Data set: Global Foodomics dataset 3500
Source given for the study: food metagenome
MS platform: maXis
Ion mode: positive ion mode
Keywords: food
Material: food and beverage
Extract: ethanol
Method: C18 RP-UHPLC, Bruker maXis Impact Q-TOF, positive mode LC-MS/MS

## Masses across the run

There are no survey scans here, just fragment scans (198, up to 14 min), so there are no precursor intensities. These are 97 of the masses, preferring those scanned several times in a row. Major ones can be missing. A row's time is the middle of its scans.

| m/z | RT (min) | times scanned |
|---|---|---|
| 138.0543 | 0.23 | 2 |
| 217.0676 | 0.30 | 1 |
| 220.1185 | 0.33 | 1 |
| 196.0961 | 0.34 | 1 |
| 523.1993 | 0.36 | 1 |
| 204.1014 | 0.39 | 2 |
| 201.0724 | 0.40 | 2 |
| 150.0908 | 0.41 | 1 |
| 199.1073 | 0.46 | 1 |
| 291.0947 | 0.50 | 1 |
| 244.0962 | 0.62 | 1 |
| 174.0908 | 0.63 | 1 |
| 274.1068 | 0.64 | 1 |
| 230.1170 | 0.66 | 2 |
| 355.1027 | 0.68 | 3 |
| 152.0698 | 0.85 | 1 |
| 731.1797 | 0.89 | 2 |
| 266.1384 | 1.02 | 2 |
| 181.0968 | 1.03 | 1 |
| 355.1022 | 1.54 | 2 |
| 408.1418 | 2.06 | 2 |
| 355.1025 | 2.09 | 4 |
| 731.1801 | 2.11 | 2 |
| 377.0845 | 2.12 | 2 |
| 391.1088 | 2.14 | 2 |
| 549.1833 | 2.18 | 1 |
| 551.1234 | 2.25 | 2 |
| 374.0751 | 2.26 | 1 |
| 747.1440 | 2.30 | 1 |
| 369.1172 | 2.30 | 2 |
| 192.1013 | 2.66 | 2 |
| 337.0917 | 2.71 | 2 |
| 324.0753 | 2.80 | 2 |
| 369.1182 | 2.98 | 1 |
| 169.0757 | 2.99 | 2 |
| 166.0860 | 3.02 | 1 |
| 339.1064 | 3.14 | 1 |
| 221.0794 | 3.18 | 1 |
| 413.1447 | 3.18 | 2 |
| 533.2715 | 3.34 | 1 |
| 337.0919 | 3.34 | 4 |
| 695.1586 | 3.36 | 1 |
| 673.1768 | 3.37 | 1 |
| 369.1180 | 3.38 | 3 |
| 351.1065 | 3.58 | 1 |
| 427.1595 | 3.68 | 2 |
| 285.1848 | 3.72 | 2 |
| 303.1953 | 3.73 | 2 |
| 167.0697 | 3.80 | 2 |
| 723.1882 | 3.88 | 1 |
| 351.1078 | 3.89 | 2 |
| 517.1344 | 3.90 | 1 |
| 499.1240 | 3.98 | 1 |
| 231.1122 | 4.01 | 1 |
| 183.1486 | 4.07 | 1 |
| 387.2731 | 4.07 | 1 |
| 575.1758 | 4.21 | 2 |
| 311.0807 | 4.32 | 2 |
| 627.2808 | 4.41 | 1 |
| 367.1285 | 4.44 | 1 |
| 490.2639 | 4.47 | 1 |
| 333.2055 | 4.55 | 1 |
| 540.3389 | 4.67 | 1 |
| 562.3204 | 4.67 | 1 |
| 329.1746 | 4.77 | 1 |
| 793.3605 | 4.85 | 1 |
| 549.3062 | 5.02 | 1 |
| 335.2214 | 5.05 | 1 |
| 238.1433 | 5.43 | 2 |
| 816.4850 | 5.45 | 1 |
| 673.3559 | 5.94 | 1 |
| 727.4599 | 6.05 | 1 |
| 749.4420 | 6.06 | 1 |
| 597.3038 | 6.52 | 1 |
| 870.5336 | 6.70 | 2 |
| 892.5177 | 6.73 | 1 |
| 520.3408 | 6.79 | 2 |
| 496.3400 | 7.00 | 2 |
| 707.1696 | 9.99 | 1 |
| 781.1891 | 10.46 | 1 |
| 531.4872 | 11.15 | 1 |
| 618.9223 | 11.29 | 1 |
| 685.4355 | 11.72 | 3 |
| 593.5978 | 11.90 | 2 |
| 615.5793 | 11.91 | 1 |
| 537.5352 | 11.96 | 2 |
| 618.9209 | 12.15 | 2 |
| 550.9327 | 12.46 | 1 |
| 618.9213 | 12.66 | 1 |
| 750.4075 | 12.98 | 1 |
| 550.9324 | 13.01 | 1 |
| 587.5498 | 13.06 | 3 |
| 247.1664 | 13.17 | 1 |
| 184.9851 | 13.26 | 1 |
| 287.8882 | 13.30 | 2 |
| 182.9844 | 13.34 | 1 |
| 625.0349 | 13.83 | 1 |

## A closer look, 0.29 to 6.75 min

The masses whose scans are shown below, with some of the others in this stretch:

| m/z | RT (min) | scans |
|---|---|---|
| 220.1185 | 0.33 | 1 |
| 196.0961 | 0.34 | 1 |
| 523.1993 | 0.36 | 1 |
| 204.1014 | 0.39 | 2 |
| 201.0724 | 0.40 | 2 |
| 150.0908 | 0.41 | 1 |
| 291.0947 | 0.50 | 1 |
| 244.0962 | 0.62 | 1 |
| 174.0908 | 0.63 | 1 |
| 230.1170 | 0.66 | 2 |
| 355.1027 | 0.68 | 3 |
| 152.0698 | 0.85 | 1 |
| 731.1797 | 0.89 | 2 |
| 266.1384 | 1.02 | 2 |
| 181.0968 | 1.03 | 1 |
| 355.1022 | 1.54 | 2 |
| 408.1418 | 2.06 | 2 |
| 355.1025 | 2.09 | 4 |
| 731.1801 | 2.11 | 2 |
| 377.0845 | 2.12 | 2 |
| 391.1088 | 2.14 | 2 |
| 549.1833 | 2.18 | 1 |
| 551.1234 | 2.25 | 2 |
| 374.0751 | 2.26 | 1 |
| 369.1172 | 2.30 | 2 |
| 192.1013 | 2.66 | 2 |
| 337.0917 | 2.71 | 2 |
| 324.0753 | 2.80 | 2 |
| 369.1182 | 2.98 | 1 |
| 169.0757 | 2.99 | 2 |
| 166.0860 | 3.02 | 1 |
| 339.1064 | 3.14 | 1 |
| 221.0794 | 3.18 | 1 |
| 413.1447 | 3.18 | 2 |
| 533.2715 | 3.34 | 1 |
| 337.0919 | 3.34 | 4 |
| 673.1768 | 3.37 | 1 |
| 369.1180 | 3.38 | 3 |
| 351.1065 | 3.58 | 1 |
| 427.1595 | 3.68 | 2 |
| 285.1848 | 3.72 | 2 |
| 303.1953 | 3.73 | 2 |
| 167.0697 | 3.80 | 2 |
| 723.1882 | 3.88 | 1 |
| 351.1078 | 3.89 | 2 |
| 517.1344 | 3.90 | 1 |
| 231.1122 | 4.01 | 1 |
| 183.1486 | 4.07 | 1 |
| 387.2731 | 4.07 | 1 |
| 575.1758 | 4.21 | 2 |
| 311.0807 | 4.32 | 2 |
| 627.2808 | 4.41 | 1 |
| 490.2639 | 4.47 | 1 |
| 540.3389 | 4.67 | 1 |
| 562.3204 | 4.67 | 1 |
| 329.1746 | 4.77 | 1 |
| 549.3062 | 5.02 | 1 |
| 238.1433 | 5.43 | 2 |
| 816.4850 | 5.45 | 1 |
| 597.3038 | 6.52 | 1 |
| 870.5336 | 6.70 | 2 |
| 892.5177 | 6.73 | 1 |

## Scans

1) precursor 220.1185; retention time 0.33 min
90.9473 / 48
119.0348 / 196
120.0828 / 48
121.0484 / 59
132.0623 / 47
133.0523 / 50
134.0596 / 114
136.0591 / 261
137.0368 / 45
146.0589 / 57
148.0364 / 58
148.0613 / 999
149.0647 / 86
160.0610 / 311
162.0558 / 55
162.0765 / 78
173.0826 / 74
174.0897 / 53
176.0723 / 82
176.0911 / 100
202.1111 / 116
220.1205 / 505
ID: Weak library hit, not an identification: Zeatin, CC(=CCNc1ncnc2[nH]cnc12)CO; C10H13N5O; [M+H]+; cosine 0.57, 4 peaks. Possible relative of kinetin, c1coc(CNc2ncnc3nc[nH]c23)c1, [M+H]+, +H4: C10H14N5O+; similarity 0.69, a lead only. No confident formula.

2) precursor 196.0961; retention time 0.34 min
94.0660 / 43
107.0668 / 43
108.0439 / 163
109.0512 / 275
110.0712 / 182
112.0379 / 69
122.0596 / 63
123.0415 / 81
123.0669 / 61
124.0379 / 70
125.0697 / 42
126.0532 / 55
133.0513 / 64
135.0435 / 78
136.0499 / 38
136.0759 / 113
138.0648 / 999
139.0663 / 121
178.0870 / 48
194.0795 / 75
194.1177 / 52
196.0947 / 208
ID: Best ion formula, uncertain: C10H14NO3+.

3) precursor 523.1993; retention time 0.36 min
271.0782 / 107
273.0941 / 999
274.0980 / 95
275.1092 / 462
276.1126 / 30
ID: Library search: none. Tentative formulas, best first: C26H35O9S+ 0.12.

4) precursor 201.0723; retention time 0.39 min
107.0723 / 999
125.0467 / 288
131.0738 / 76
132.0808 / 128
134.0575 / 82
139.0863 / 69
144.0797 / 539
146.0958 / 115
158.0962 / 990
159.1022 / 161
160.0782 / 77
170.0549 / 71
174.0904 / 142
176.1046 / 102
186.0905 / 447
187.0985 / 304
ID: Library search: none. No confident formula.

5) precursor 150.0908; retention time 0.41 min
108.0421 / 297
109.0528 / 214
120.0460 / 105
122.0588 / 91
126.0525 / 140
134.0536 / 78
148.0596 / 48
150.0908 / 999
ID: The ion is C9H12NO+. A better scan would help confirm this.

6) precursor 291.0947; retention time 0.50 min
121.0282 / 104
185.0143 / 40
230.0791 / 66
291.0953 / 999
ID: Best ion formula, uncertain: C12H16N2NaO5+. (p = 0.57).
Annotated peaks:
- m/z 291.0953 C12H16N2NaO5+ (precursor)
- m/z 230.0791 C11H13NNaO3+ loss of CH3NO2
- m/z 121.0282 C7H5O2+ loss of C5H11N2NaO3

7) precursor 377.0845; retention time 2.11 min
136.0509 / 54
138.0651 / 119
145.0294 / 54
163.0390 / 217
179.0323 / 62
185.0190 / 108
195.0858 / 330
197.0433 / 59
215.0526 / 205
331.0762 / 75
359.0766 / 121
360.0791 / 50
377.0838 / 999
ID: The ion is C16H18NaO9+. (p = 1.00). Likely class: Organooxygen compounds.
Annotated peaks:
- m/z 377.0838 C16H18NaO9+ (precursor)
- m/z 331.0762 C15H16NaO7+ loss of CH2O2
- m/z 197.0433 C9H9O5+ loss of C7H9NaO4
- m/z 185.0190 C9H6NaO3+ loss of C7H12O6
- m/z 179.0323 C9H7O4+ loss of C7H11NaO5
- m/z 163.0390 C9H7O3+
- m/z 136.0509 C8H8O2+•

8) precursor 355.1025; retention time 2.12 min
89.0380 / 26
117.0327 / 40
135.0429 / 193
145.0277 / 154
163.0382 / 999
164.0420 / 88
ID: Chlorogenic Acid, C16H18O9, [M+H]+, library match (level 2). SMILES O=C(C=Cc1ccc(O)c(O)c1)OC1CC(O)(C(=O)O)CC(O)C1O Ambiguous: Cryptochlorogenic acid (O=C(C=Cc1ccc(O)c(O)c1)OC1C(O)CC(O)(C(=O)O)CC1O) fits too.
Annotated peaks:
- m/z 163.0382 C9H7O3+ loss of C7H12O6
- m/z 145.0277 C9H5O2+
- m/z 135.0429 C8H7O2+
- m/z 117.0327 C8H5O+
- m/z 89.0380 C7H5+

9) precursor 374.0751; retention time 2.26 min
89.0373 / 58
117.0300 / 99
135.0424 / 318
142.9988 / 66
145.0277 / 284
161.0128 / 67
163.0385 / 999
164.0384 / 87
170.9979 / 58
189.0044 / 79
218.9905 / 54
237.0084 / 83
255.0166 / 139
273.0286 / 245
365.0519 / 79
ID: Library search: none. Tentative formulas, best first: C13H17N3O8P+ 0.36.

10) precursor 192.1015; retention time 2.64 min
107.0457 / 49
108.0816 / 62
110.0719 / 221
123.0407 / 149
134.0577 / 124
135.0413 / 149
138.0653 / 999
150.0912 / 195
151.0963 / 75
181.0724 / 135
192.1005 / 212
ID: The ion is C11H14NO2+. A better scan would help confirm this. Much of the strong signal is not assigned to this ion.

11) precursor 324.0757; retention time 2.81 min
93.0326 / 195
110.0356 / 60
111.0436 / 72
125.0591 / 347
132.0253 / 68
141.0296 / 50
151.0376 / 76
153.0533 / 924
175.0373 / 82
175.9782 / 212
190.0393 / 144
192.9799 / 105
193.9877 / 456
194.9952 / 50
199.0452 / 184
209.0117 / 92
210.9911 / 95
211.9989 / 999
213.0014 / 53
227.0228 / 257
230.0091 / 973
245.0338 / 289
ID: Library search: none. No confident formula.

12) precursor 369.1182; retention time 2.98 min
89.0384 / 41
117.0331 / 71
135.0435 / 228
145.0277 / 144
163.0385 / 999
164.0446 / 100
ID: C17H21O9+; most likely C17H20O9 as [M+H]+. No structure assigned. (p = 0.99).
Annotated peaks:
- m/z 163.0385 C9H7O3+
- m/z 145.0277 C9H5O2+
- m/z 135.0435 C8H7O2+
- m/z 117.0331 C8H5O+
- m/z 89.0384 C7H5+

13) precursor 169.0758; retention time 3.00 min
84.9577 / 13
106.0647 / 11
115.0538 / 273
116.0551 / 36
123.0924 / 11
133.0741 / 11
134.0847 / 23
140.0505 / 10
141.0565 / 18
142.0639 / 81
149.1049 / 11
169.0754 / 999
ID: Tentatively Norharman, c1ccc2c(c1)[nH]c1cnccc12 (C11H8N2, [M+H]+). (p = 0.57). Likely class: Indoles and derivatives.
Structure candidates for C11H8N2 [M+H]+, most likely first:
- Norharman, c1ccc2c(c1)[nH]c1cnccc12: 0.57
- 5-Carboline, c1ccc2c(c1)[nH]c1ccncc12: 0.05
- other: 0.38
Annotated peaks:
- m/z 169.0754 C11H9N2+ (precursor)
- m/z 142.0639 C10H8N+ loss of HCN
- m/z 115.0538 C9H7+ loss of C2H2N2

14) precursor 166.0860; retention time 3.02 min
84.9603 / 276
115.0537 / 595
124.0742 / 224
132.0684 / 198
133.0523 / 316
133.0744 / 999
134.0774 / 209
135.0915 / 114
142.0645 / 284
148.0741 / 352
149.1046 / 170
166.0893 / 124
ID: Best ion formula, uncertain: C9H12NO2+. Much of the strong signal is not assigned to this ion.

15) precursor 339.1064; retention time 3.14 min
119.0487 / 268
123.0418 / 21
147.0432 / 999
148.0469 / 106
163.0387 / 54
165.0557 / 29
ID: Tentatively 4-P-Coumaroylquinic acid, O=C(C=Cc1ccc(O)cc1)OC1C(O)CC(O)(C(=O)O)CC1O or a related isomer (C16H18O8, [M+H]+). (p = 0.58).
Annotated peaks:
- m/z 163.0387 C9H7O3+ loss of C7H12O5
- m/z 147.0432 C9H7O2+ loss of C7H12O6
- m/z 119.0487 C8H7O+

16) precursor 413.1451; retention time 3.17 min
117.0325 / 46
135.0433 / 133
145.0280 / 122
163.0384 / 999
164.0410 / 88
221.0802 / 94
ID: C19H25O10+; most likely C19H24O10 as [M+H]+. No structure assigned. (p = 0.90).
Annotated peaks:
- m/z 221.0802 C12H13O4+ loss of C7H12O6
- m/z 163.0384 C9H7O3+
- m/z 145.0280 C9H5O2+
- m/z 135.0433 C8H7O2+
- m/z 117.0325 C8H5O+

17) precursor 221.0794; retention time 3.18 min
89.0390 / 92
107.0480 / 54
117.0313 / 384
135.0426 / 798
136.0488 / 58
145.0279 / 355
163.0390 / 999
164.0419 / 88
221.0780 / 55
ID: The ion is C12H13O4+. (p = 0.99). Likely class: Cinnamic acids and derivatives.
Annotated peaks:
- m/z 221.0780 C12H13O4+ (precursor)
- m/z 163.0390 C9H7O3+ loss of C3H6O
- m/z 145.0279 C9H5O2+ loss of C3H8O2
- m/z 135.0426 C8H7O2+ loss of C4H6O2
- m/z 107.0480 C7H7O+ loss of C5H6O3
- m/z 89.0390 C7H5+ loss of C5H8O4

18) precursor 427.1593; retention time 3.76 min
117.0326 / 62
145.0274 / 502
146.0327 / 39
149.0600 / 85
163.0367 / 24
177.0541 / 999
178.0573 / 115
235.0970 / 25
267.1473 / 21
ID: C20H27O10+; most likely C20H26O10 as [M+H]+. No structure assigned. (p = 0.85).
Structure candidates for C20H26O10 [M+H]+, most likely first:
- COc1cc(C=CC(=O)OC2CC(O)(C(=O)OCCCO)CC(O)C2O)ccc1O (in silico): 0.16
- COc1cc(C=CC(=O)OC2C(O)CC(O)(C(=O)OCCCO)CC2O)ccc1O (in silico): 0.03
- other: 0.81
Annotated peaks:
- m/z 177.0541 C10H9O3+
- m/z 149.0600 C9H9O2+
- m/z 145.0274 C9H5O2+
- m/z 117.0326 C8H5O+

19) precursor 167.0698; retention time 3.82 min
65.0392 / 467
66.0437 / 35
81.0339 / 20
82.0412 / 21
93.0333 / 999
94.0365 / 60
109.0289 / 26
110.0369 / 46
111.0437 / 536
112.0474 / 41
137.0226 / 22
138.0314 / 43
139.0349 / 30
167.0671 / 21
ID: Neutral formula C9H10O3 ([M+H]+); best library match 3-Ethoxy-4-hydroxybenzaldehyde, SMILES c1(O)ccc(C=O)cc1OCC. (Organooxygen compounds).
Annotated peaks:
- m/z 111.0437 C6H7O2+ loss of C3H4O
- m/z 93.0333 C6H5O+ loss of C3H6O2
- m/z 81.0339 C5H5O+ loss of C4H6O2
- m/z 65.0392 C5H5+ loss of C4H6O3

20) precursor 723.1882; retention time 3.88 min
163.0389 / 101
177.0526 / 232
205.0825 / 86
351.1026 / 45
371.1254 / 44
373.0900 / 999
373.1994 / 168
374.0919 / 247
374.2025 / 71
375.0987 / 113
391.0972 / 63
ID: Best ion formula, uncertain: C34H36NaO16+. (p = 0.75). Likely class: Cinnamic acids and derivatives.
Annotated peaks:
- m/z 205.0825 C10H14NaO3+
- m/z 163.0389 C9H7O3+

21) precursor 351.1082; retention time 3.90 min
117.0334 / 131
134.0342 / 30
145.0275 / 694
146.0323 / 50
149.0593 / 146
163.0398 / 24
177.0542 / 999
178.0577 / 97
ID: The ion is C17H19O8+. (p = 1.00). Likely class: Cinnamic acids and derivatives.
Annotated peaks:
- m/z 177.0542 C10H9O3+ loss of C7H10O5
- m/z 149.0593 C9H9O2+
- m/z 145.0275 C9H5O2+
- m/z 117.0334 C8H5O+

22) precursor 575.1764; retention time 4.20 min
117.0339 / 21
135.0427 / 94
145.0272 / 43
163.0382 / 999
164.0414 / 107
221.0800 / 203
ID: The ion is C28H31O13+. (p = 0.99). Likely class: Organooxygen compounds.
Annotated peaks:
- m/z 221.0800 C12H13O4+
- m/z 163.0382 C9H7O3+
- m/z 145.0272 C9H5O2+
- m/z 135.0427 C8H7O2+

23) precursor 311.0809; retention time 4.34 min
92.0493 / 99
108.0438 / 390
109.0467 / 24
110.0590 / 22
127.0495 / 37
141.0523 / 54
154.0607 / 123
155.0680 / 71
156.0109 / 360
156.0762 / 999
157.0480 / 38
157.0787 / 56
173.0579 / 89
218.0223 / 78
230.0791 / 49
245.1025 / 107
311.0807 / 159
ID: [M+H]+ of C12H14N4O4S, probably Sulfadimethoxine, COc1cc(NS(=O)(=O)c2ccc(N)cc2)nc(OC)n1. (p = 0.79). Likely class: Benzene and substituted derivatives.
Structure candidates for C12H14N4O4S [M+H]+, most likely first:
- Sulfadimethoxine, COc1cc(NS(=O)(=O)c2ccc(N)cc2)nc(OC)n1: 0.79
- sulphamoprine, COc1cc(OC)nc(NS(=O)(=O)c2ccc(N)cc2)n1: 0.09
- Sulfadoxine, COc1ncnc(NS(=O)(=O)c2ccc(N)cc2)c1OC: 0.05
- other: 0.07
Annotated peaks:
- m/z 311.0807 C12H15N4O4S+ (precursor)
- m/z 245.1025 C12H13N4O2+ loss of H2O2S
- m/z 218.0223 C6H8N3O4S+ (*S(=O)(=O)Nc1cc(OC)nc(OC)n1)
- m/z 156.0762 C6H10N3O2+ (*Nc1cc(OC)nc(OC)n1)
- m/z 156.0109 C6H6NO2S+ (*S(=O)(=O)c1ccc(N)cc1)
- m/z 154.0607 C6H8N3O2+ (*Nc1cc(OC)nc(OC)n1)
- m/z 108.0438 C6H6NO+
- m/z 92.0493 C6H6N+ (*c1ccc(N)cc1)

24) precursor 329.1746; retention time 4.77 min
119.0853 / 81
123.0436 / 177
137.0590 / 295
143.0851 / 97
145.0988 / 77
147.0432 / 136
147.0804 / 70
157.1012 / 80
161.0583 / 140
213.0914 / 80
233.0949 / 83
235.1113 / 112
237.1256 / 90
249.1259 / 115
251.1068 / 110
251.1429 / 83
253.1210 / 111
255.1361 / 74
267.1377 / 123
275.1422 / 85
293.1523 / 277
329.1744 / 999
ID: C20H25O4+; most likely C20H24O4 as [M+H]+. No structure assigned. (p = 0.83).
Annotated peaks:
- m/z 329.1744 C20H25O4+ (precursor)
- m/z 293.1523 C20H21O2+ loss of 2 H2O
- m/z 275.1422 C20H19O+ loss of 3 H2O
- m/z 267.1377 C18H19O2+ loss of C2H6O2
- m/z 255.1361 C17H19O2+ loss of C3H6O2
- m/z 253.1210 C17H17O2+ loss of C3H8O2
- m/z 251.1429 C18H19O+ loss of C2H6O3
- m/z 251.1068 C17H15O2+
- m/z 249.1259 C18H17O+
- m/z 237.1256 C17H17O+ loss of C3H8O3
- m/z 235.1113 C17H15O+
- m/z 233.0949 C17H13O+
- m/z 213.0914 C14H13O2+ loss of C6H12O2
- m/z 161.0583 C10H9O2+ loss of C10H16O2
- m/z 157.1012 C12H13+ loss of C8H12O4
- m/z 147.0804 C10H11O+ loss of C10H14O3
- m/z 147.0432 C9H7O2+ loss of C11H18O2
- m/z 143.0851 C11H11+ loss of C9H14O4
- m/z 137.0590 C8H9O2+ loss of C12H16O2
- m/z 123.0436 C7H7O2+
- m/z 119.0853 C9H11+

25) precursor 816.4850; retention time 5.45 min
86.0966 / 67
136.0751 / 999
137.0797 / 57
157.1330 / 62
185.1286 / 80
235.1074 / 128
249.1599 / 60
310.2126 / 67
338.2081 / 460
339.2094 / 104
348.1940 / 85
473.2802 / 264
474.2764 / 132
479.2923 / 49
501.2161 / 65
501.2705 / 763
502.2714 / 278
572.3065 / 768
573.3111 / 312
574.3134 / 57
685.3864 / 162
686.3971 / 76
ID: C41H66N7O10+; most likely C41H65N7O10 as [M+H]+. No structure assigned. (p = 0.75).
Annotated peaks:
- m/z 572.3065 C29H42N5O7+
- m/z 501.2161 C21H33N4O10+
- m/z 249.1599 C14H21N2O2+
- m/z 235.1074 C12H15N2O3+
- m/z 185.1286 C9H17N2O2+
- m/z 157.1330 C8H17N2O+
- m/z 136.0751 C8H10NO+
- m/z 86.0966 C5H12N+

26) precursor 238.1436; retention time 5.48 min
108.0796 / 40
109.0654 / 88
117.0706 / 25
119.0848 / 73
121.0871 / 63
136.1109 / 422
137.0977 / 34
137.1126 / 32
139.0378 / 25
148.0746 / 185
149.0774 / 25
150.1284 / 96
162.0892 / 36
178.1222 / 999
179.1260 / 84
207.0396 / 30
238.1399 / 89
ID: C13H20NO3+; most likely C13H19NO3 as [M+H]+. No structure assigned. (p = 0.85).
Annotated peaks:
- m/z 238.1399 C13H20NO3+ (precursor)
- m/z 178.1222 C11H16NO+ loss of C2H4O2
- m/z 148.0746 C9H10NO+ loss of C4H10O2
- m/z 136.1109 C9H14N+ loss of C4H6O3
- m/z 119.0848 C9H11+ loss of C4H9NO3
- m/z 109.0654 C7H9O+ loss of C6H11NO2
- m/z 108.0796 C7H10N+ loss of C6H10O3

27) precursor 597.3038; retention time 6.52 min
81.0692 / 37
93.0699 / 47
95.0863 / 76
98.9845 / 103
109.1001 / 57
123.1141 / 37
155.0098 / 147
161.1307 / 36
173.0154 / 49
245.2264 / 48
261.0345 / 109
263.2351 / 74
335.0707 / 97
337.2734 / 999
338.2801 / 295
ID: Tentatively the lipid LPI 18:2 (C27H49O12P, [M+H]+). (p = 0.66).
Annotated peaks:
- m/z 337.2734 C21H37O3+
- m/z 335.0707 C9H20O11P+
- m/z 263.2351 C18H31O+
- m/z 261.0345 C6H14O9P+
- m/z 245.2264 C18H29+
- m/z 155.0098 C3H8O5P+
- m/z 109.1001 C8H13+
- m/z 98.9845 H4O4P+
- m/z 95.0863 C7H11+
- m/z 93.0699 C7H9+

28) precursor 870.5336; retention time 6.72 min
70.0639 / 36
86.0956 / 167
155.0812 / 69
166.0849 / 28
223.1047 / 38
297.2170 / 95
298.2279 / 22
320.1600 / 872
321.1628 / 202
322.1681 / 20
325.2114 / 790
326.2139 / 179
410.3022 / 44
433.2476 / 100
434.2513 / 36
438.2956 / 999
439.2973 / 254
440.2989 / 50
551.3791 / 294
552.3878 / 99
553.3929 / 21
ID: Best ion formula, uncertain: C45H72N7O10+. (p = 0.64).
Annotated peaks:
- m/z 297.2170 C16H29N2O3+
- m/z 155.0812 C7H11N2O2+
- m/z 86.0956 C5H12N+

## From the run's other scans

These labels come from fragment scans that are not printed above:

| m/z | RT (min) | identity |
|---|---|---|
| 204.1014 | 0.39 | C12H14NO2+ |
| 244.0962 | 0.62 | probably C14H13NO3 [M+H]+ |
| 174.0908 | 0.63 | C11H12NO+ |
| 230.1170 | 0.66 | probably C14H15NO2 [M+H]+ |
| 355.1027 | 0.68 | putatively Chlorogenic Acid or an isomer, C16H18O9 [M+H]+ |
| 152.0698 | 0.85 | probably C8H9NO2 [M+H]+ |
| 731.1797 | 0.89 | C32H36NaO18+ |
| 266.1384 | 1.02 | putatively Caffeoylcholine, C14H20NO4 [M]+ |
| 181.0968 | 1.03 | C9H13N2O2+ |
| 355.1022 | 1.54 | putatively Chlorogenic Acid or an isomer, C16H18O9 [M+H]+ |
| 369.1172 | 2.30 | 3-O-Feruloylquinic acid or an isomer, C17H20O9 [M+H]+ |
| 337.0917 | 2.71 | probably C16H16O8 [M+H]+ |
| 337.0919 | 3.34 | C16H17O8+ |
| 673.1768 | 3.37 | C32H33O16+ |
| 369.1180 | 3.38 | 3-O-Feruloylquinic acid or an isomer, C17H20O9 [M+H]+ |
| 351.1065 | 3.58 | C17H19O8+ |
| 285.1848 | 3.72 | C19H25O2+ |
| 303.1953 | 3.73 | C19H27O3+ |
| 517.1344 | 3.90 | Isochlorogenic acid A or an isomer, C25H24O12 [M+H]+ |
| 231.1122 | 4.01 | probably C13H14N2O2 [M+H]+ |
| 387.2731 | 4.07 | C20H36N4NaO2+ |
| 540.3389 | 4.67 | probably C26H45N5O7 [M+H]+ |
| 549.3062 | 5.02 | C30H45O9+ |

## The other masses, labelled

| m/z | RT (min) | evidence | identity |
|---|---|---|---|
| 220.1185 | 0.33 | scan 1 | unknown |
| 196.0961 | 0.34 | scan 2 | tentatively C10H14NO3+ |
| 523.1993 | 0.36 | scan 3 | unknown |
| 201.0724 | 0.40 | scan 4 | unknown |
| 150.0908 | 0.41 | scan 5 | probably C9H12NO+ |
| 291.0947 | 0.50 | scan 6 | tentatively C12H16N2NaO5+ |
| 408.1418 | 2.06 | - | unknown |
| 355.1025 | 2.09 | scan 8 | putatively Chlorogenic Acid or an isomer, C16H18O9 [M+H]+ |
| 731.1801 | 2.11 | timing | probably [2M+Na]+ of the molecule that gives 355.1025 (putatively Chlorogenic Acid or an isomer) |
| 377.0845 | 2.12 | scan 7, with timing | probably [M+Na]+ of the molecule that gives 355.1025 (putatively Chlorogenic Acid or an isomer) |
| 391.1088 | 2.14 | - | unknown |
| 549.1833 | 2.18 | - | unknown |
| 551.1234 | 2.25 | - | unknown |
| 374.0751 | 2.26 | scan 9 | unknown |
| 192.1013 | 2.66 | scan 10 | probably C11H14NO2+ (the spectrum may be mixed) |
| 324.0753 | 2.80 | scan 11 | unknown |
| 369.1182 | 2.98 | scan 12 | probably C17H20O9 [M+H]+ |
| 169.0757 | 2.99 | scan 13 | tentatively Norharman, C11H8N2 [M+H]+ |
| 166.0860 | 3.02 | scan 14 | tentatively C9H12NO2+ (the spectrum may be mixed) |
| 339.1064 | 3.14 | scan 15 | tentatively 4-P-Coumaroylquinic acid or an isomer, C16H18O8 [M+H]+ |
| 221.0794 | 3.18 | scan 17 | C12H13O4+ |
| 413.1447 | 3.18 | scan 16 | probably C19H24O10 [M+H]+ |
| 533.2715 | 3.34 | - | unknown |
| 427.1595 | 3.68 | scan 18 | probably C20H26O10 [M+H]+ |
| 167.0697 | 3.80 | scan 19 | putatively 3-Ethoxy-4-hydroxybenzaldehyde, C9H10O3 [M+H]+ |
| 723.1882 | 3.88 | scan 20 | tentatively C34H36NaO16+ |
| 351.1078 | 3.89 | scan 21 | C17H19O8+ |
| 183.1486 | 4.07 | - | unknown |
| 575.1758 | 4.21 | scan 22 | C28H31O13+ |
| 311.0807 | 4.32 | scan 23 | likely Sulfadimethoxine, C12H14N4O4S [M+H]+, often an added standard |
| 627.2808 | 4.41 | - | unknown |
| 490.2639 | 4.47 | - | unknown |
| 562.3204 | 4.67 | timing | probably [M+Na]+ of the molecule that gives 540.3389 (C26H45N5O7) |
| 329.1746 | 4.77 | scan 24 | probably C20H24O4 [M+H]+ |
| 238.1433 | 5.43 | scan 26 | probably C13H19NO3 [M+H]+ |
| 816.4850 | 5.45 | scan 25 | probably C41H65N7O10 [M+H]+ |
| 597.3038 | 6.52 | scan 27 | tentatively LPI 18:2, C27H49O12P [M+H]+ |
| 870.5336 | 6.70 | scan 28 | tentatively C45H72N7O10+ |
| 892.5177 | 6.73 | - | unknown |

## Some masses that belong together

- At 2.09 min, 3 masses probably come from one molecule, putatively Chlorogenic Acid or an isomer (C16H18O9): 355.1025 [M+H]+, 377.0845 [M+Na]+ and 731.1801 [2M+Na]+.
- At 4.67 min, 2 masses probably come from one molecule, C26H45N5O7: 540.3389 [M+H]+ and 562.3204 [M+Na]+.